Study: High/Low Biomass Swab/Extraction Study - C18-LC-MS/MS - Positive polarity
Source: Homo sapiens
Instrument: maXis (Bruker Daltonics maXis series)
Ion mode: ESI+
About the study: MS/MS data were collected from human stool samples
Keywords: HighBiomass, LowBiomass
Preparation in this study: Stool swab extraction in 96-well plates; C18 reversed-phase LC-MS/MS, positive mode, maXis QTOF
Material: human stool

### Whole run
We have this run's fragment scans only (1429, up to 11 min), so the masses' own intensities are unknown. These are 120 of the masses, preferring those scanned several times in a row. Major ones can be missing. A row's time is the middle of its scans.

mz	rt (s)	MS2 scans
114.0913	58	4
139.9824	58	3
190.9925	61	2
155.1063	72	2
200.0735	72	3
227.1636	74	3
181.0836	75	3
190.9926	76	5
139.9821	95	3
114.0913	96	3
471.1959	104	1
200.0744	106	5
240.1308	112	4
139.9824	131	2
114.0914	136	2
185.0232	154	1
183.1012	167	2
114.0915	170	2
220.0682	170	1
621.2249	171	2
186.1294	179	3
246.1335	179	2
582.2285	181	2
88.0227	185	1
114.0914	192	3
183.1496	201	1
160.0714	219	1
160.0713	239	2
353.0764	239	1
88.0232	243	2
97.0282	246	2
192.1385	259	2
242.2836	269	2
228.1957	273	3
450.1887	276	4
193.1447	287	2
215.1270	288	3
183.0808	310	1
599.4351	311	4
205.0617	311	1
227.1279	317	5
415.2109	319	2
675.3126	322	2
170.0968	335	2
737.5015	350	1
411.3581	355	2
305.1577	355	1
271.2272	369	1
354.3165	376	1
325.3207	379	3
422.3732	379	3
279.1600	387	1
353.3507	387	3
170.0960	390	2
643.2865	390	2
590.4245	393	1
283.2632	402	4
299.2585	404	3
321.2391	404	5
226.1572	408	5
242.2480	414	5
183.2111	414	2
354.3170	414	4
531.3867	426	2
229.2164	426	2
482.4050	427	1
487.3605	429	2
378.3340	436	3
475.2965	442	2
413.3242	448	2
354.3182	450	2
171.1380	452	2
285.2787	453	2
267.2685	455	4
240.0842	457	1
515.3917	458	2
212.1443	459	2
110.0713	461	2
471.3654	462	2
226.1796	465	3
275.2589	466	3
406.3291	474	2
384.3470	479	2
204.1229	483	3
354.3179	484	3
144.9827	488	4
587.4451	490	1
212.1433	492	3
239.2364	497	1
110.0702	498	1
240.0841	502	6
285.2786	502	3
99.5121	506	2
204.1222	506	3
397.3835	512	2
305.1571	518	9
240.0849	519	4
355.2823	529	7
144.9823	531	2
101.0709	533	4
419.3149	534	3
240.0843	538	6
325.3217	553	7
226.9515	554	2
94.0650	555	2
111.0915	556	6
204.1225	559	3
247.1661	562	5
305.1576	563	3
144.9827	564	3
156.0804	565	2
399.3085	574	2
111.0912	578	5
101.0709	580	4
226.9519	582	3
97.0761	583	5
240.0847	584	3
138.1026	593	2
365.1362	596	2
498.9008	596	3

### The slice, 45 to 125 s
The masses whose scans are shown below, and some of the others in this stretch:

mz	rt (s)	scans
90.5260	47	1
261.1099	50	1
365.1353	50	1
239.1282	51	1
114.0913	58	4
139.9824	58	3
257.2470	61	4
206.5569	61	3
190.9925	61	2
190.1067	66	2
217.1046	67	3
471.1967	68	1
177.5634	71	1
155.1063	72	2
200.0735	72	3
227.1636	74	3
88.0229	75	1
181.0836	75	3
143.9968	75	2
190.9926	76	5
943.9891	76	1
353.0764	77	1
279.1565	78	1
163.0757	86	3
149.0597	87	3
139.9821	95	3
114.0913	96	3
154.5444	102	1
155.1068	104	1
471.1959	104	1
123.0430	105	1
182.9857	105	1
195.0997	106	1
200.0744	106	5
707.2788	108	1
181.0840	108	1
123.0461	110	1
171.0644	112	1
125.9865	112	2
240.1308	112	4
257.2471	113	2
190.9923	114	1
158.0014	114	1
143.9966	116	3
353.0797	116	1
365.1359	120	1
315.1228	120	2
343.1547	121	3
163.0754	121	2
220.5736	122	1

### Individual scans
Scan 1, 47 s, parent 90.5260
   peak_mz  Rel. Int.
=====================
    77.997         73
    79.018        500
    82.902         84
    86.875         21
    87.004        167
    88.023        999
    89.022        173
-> Formula: undetermined. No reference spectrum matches.

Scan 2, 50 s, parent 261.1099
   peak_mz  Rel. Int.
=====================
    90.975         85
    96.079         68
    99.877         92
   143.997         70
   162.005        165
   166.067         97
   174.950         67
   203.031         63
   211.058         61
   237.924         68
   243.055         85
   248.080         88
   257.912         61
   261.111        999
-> Tentative composition C13H18NaO4+. Another ion of the same compound would help confirm this.

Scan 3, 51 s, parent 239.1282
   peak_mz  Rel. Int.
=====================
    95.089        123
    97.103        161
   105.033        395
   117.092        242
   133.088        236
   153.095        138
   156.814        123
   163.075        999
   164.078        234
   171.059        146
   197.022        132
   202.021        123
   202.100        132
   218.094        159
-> Ion C13H19O4+, likely [M+H]+ of C13H18O4; structure open.

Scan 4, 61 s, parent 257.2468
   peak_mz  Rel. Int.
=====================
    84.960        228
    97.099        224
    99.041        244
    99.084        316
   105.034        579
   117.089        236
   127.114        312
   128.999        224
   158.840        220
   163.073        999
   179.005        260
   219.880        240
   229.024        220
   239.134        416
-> Tentative composition C16H33O2+. A better scan would help confirm this. Much of the strong signal is not assigned to this ion.

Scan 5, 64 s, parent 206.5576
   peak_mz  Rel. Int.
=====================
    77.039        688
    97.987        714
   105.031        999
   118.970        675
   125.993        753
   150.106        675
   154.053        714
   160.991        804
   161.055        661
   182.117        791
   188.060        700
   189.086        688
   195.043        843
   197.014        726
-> Formula: undetermined. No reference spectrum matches.

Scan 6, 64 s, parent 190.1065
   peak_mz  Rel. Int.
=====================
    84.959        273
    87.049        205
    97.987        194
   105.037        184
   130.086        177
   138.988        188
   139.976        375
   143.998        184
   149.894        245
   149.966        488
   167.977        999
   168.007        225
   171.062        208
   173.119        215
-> Tentative composition C8H16NO4+. A better scan would help confirm this. Much of the strong signal is not assigned to this ion.

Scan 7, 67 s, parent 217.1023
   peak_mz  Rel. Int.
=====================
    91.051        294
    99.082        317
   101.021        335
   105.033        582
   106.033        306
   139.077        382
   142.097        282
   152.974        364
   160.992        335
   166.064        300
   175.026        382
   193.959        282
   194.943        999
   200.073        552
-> Formula: undetermined. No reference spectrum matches.

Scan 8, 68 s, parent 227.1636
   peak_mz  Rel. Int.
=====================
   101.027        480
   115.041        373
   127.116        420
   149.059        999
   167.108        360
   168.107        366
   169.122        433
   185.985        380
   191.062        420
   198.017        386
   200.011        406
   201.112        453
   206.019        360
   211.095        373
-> Tentative composition C13H23O3+. A better scan would help confirm this. Much of the strong signal is not assigned to this ion.

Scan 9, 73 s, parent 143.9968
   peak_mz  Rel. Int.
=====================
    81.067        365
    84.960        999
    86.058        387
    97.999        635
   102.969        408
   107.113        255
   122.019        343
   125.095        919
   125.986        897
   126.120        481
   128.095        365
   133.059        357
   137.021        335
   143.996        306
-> Likely inorganic or metal-containing ion. A better scan would help confirm this. Estimated probability 0.63.

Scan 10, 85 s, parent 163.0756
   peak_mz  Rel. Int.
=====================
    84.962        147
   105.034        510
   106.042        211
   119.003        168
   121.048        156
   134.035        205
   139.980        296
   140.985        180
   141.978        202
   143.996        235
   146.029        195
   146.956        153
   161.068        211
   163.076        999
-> Tentative composition C10H11O2+. Possibly formed in the source.

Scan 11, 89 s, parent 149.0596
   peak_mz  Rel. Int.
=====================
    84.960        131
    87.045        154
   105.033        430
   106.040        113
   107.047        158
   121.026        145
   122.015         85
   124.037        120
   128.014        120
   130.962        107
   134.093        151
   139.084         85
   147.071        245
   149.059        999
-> Tentative composition C9H9O2+. Possibly formed in the source.

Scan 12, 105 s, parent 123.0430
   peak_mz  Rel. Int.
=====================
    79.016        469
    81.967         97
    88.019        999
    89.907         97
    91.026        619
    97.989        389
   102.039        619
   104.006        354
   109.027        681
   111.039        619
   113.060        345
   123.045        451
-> Tentative composition C7H7O2+. Another ion of the same compound would help confirm this. Much of the strong signal is not assigned to this ion.

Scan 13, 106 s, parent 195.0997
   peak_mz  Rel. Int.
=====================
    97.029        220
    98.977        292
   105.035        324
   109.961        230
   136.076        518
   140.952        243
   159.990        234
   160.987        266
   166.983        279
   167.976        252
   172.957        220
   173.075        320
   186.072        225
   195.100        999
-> Tentative composition C9H16NaO3+. Another ion of the same compound would help confirm this. Much of the strong signal is not assigned to this ion.

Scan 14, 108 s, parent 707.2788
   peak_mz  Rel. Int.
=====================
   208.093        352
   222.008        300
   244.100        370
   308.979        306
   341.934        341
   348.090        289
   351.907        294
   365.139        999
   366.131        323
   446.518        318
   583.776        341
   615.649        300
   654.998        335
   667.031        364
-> Tentative composition C40H44NaO10+. Another ion of the same compound would help confirm this. Much of the strong signal is not assigned to this ion.

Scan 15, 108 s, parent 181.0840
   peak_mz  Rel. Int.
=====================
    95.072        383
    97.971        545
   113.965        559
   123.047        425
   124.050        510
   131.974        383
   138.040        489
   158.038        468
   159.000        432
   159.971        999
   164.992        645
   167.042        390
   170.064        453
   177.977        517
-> Ion formula C8H14NaO3+; adduct and structure open. Another ion of the same compound would help confirm this. Much of the strong signal is not assigned to this ion.

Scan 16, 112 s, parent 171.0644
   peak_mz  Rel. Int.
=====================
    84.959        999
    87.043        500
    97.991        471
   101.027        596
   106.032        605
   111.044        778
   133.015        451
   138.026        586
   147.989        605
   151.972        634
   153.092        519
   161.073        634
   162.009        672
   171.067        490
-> Mass differences fit C2H4O2 to 111.044. Small ions: 87.043 C4H7O2+. Formula: undetermined. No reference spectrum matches.

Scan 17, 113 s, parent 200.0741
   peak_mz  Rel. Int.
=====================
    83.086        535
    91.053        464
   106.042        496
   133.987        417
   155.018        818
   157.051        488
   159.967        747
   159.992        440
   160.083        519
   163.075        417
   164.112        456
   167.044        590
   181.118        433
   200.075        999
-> Tentative composition C9H14NO2S+. A better scan would help confirm this. Much of the strong signal is not assigned to this ion.

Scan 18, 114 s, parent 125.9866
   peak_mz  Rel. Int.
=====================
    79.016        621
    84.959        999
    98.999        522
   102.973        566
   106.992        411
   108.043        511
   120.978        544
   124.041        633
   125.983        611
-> Reads as calcium adduct ion (CaC3H4NO2+). A better scan would help confirm this. Estimated probability 0.69.

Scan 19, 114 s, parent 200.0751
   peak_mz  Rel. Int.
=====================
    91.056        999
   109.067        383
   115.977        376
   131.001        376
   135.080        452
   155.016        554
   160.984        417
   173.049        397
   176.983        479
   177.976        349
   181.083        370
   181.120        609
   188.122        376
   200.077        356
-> Tentative composition C9H14NO2S+. A better scan would help confirm this. Much of the strong signal is not assigned to this ion.

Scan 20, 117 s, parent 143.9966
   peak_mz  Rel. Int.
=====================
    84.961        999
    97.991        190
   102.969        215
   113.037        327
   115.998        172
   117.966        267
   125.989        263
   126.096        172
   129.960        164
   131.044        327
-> Likely inorganic or metal-containing ion. A better scan would help confirm this. Estimated probability 0.51.

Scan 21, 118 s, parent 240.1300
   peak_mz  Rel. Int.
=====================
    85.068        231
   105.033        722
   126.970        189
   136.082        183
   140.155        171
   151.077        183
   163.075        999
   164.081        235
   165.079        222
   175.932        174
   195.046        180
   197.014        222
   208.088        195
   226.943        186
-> Formula: undetermined. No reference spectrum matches.

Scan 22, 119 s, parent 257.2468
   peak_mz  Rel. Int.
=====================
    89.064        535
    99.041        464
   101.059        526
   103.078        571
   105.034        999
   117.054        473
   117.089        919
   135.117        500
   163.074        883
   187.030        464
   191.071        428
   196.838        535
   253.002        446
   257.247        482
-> Tentative composition C16H33O2+. A better scan would help confirm this. Much of the strong signal is not assigned to this ion.

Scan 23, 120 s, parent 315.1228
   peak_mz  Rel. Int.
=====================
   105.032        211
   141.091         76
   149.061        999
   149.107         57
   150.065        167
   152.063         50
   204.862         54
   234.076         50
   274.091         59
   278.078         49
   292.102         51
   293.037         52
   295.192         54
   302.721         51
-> Tentatively Diethylene glycol dibenzoate, O=C(OCCOCCOC(=O)c1ccccc1)c1ccccc1 (C18H18O5, [M+H]+). Estimated probability 0.54.
Peak assignments:
- m/z 105.032 C7H5O+
- m/z 141.091 C8H13O2+
- m/z 149.061 C9H9O2+
Ranked candidates for C18H18O5 [M+H]+:
- 0.54 Diethylene glycol dibenzoate, O=C(OCCOCCOC(=O)c1ccccc1)c1ccccc1
- 0.46 other

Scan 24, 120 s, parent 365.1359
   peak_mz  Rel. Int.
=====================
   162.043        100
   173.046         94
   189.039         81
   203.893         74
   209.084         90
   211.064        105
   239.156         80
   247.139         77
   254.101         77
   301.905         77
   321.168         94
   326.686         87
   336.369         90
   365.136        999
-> Tentative composition C20H22NaO5+. Another ion of the same compound would help confirm this.

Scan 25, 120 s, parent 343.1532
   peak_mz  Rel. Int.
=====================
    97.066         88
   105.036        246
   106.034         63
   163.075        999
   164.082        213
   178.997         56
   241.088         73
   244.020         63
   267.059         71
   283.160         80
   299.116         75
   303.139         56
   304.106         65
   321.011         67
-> Tentatively Di(propylene glycol) dibenzoate, CC(COCC(C)OC(=O)c1ccccc1)OC(=O)c1ccccc1 (C20H22O5, [M+H]+). Estimated probability 0.63.
Peak assignments:
- m/z 97.066 C6H9O+
- m/z 163.075 C10H11O2+
- m/z 241.088 C15H13O3+
Ranked candidates for C20H22O5 [M+H]+:
- 0.63 Di(propylene glycol) dibenzoate, CC(COCC(C)OC(=O)c1ccccc1)OC(=O)c1ccccc1
- 0.08 2-(2-benzoyloxypropoxy)propyl benzoate, CC(COC(=O)c1ccccc1)OCC(C)OC(=O)c1ccccc1
- 0.06 3-(3-benzoyloxypropoxy)propyl benzoate, O=C(OCCCOCCCOC(=O)c1ccccc1)c1ccccc1
- 0.23 other

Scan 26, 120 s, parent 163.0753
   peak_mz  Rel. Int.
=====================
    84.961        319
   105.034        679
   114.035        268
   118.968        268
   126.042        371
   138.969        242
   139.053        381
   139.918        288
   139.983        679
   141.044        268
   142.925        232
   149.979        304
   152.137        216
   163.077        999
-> Tentative composition C10H11O2+. A better scan would help confirm this. Much of the strong signal is not assigned to this ion.

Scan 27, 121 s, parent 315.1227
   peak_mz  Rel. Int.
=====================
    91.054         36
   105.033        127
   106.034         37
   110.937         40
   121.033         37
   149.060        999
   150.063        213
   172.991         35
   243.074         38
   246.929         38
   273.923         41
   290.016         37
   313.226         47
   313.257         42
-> Tentatively Diethylene glycol dibenzoate, O=C(OCCOCCOC(=O)c1ccccc1)c1ccccc1 (C18H18O5, [M+H]+). A better scan would help confirm this. Estimated probability 0.59.
Peak assignments:
- m/z 105.033 C7H5O+
- m/z 149.060 C9H9O2+
Ranked candidates for C18H18O5 [M+H]+:
- 0.59 Diethylene glycol dibenzoate, O=C(OCCOCCOC(=O)c1ccccc1)c1ccccc1
- 0.41 other

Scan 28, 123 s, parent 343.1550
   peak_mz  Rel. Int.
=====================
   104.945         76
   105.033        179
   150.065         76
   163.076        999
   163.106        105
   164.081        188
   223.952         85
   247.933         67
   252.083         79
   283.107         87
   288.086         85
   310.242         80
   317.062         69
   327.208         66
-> Likely Di(propylene glycol) dibenzoate, CC(COCC(C)OC(=O)c1ccccc1)OC(=O)c1ccccc1 or a close isomer (C20H22O5, [M+H]+). Estimated probability 0.74.
Peak assignments:
- m/z 105.033 C7H5O+
- m/z 163.076 C10H11O2+
Ranked candidates for C20H22O5 [M+H]+:
- 0.43 Di(propylene glycol) dibenzoate, CC(COCC(C)OC(=O)c1ccccc1)OC(=O)c1ccccc1
- 0.05 2-(2-benzoyloxypropoxy)propyl benzoate, CC(COC(=O)c1ccccc1)OCC(C)OC(=O)c1ccccc1
- 0.52 other

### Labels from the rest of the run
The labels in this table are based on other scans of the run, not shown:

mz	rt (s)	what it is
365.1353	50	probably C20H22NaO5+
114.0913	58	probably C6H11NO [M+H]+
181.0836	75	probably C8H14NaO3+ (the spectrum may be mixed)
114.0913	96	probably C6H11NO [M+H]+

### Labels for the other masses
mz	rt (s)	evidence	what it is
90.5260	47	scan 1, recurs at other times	no label (perhaps background, or a peak's tail)
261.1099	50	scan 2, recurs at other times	tentatively C13H18NaO4+ (perhaps background, or a peak's tail)
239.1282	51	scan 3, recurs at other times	probably C13H18O4 [M+H]+ (perhaps background, or a peak's tail)
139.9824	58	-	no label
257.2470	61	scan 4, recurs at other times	tentatively C16H33O2+ (the spectrum may be mixed) (perhaps background, or a peak's tail)
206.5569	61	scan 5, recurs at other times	no label (perhaps background, or a peak's tail)
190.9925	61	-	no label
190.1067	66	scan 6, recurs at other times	tentatively C8H16NO4+ (the spectrum may be mixed) (perhaps background, or a peak's tail)
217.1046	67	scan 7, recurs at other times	no label (perhaps background, or a peak's tail)
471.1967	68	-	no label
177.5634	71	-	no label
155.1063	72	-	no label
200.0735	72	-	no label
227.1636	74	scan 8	tentatively C13H23O3+ (the spectrum may be mixed)
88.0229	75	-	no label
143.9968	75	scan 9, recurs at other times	probably an inorganic or metal-containing ion (perhaps background, or a peak's tail)
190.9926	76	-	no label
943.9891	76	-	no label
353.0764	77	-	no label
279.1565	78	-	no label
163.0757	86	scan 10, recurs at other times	tentatively C10H11O2+ (perhaps background, or a peak's tail)
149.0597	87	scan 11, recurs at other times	tentatively C9H9O2+ (perhaps background, or a peak's tail)
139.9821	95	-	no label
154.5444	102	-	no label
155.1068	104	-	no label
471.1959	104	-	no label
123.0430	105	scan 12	tentatively C7H7O2+ (the spectrum may be mixed)
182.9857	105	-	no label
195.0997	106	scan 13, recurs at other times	tentatively C9H16NaO3+ (the spectrum may be mixed) (perhaps background, or a peak's tail)
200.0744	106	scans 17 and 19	tentatively C9H14NO2S+ (the spectrum may be mixed)
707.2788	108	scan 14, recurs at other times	tentatively C40H44NaO10+ (the spectrum may be mixed) (perhaps background, or a peak's tail)
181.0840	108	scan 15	probably C8H14NaO3+ (the spectrum may be mixed)
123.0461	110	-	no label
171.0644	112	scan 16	no label
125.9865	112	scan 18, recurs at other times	probably a calcium adduct ion (perhaps background, or a peak's tail)
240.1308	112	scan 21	no label
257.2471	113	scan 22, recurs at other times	tentatively C16H33O2+ (the spectrum may be mixed) (perhaps background, or a peak's tail)
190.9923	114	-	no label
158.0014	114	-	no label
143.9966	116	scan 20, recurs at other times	probably an inorganic or metal-containing ion (perhaps background, or a peak's tail)
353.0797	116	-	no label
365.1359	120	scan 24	tentatively C20H22NaO5+
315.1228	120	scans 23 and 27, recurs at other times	tentatively Diethylene glycol dibenzoate, C18H18O5 [M+H]+, usually a lab contaminant (perhaps background, or a peak's tail)
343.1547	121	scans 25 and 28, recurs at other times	likely Di(propylene glycol) dibenzoate or an isomer, C20H22O5 [M+H]+, usually a lab contaminant (perhaps background, or a peak's tail)
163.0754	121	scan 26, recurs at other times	tentatively C10H11O2+ (the spectrum may be mixed) (perhaps background, or a peak's tail)
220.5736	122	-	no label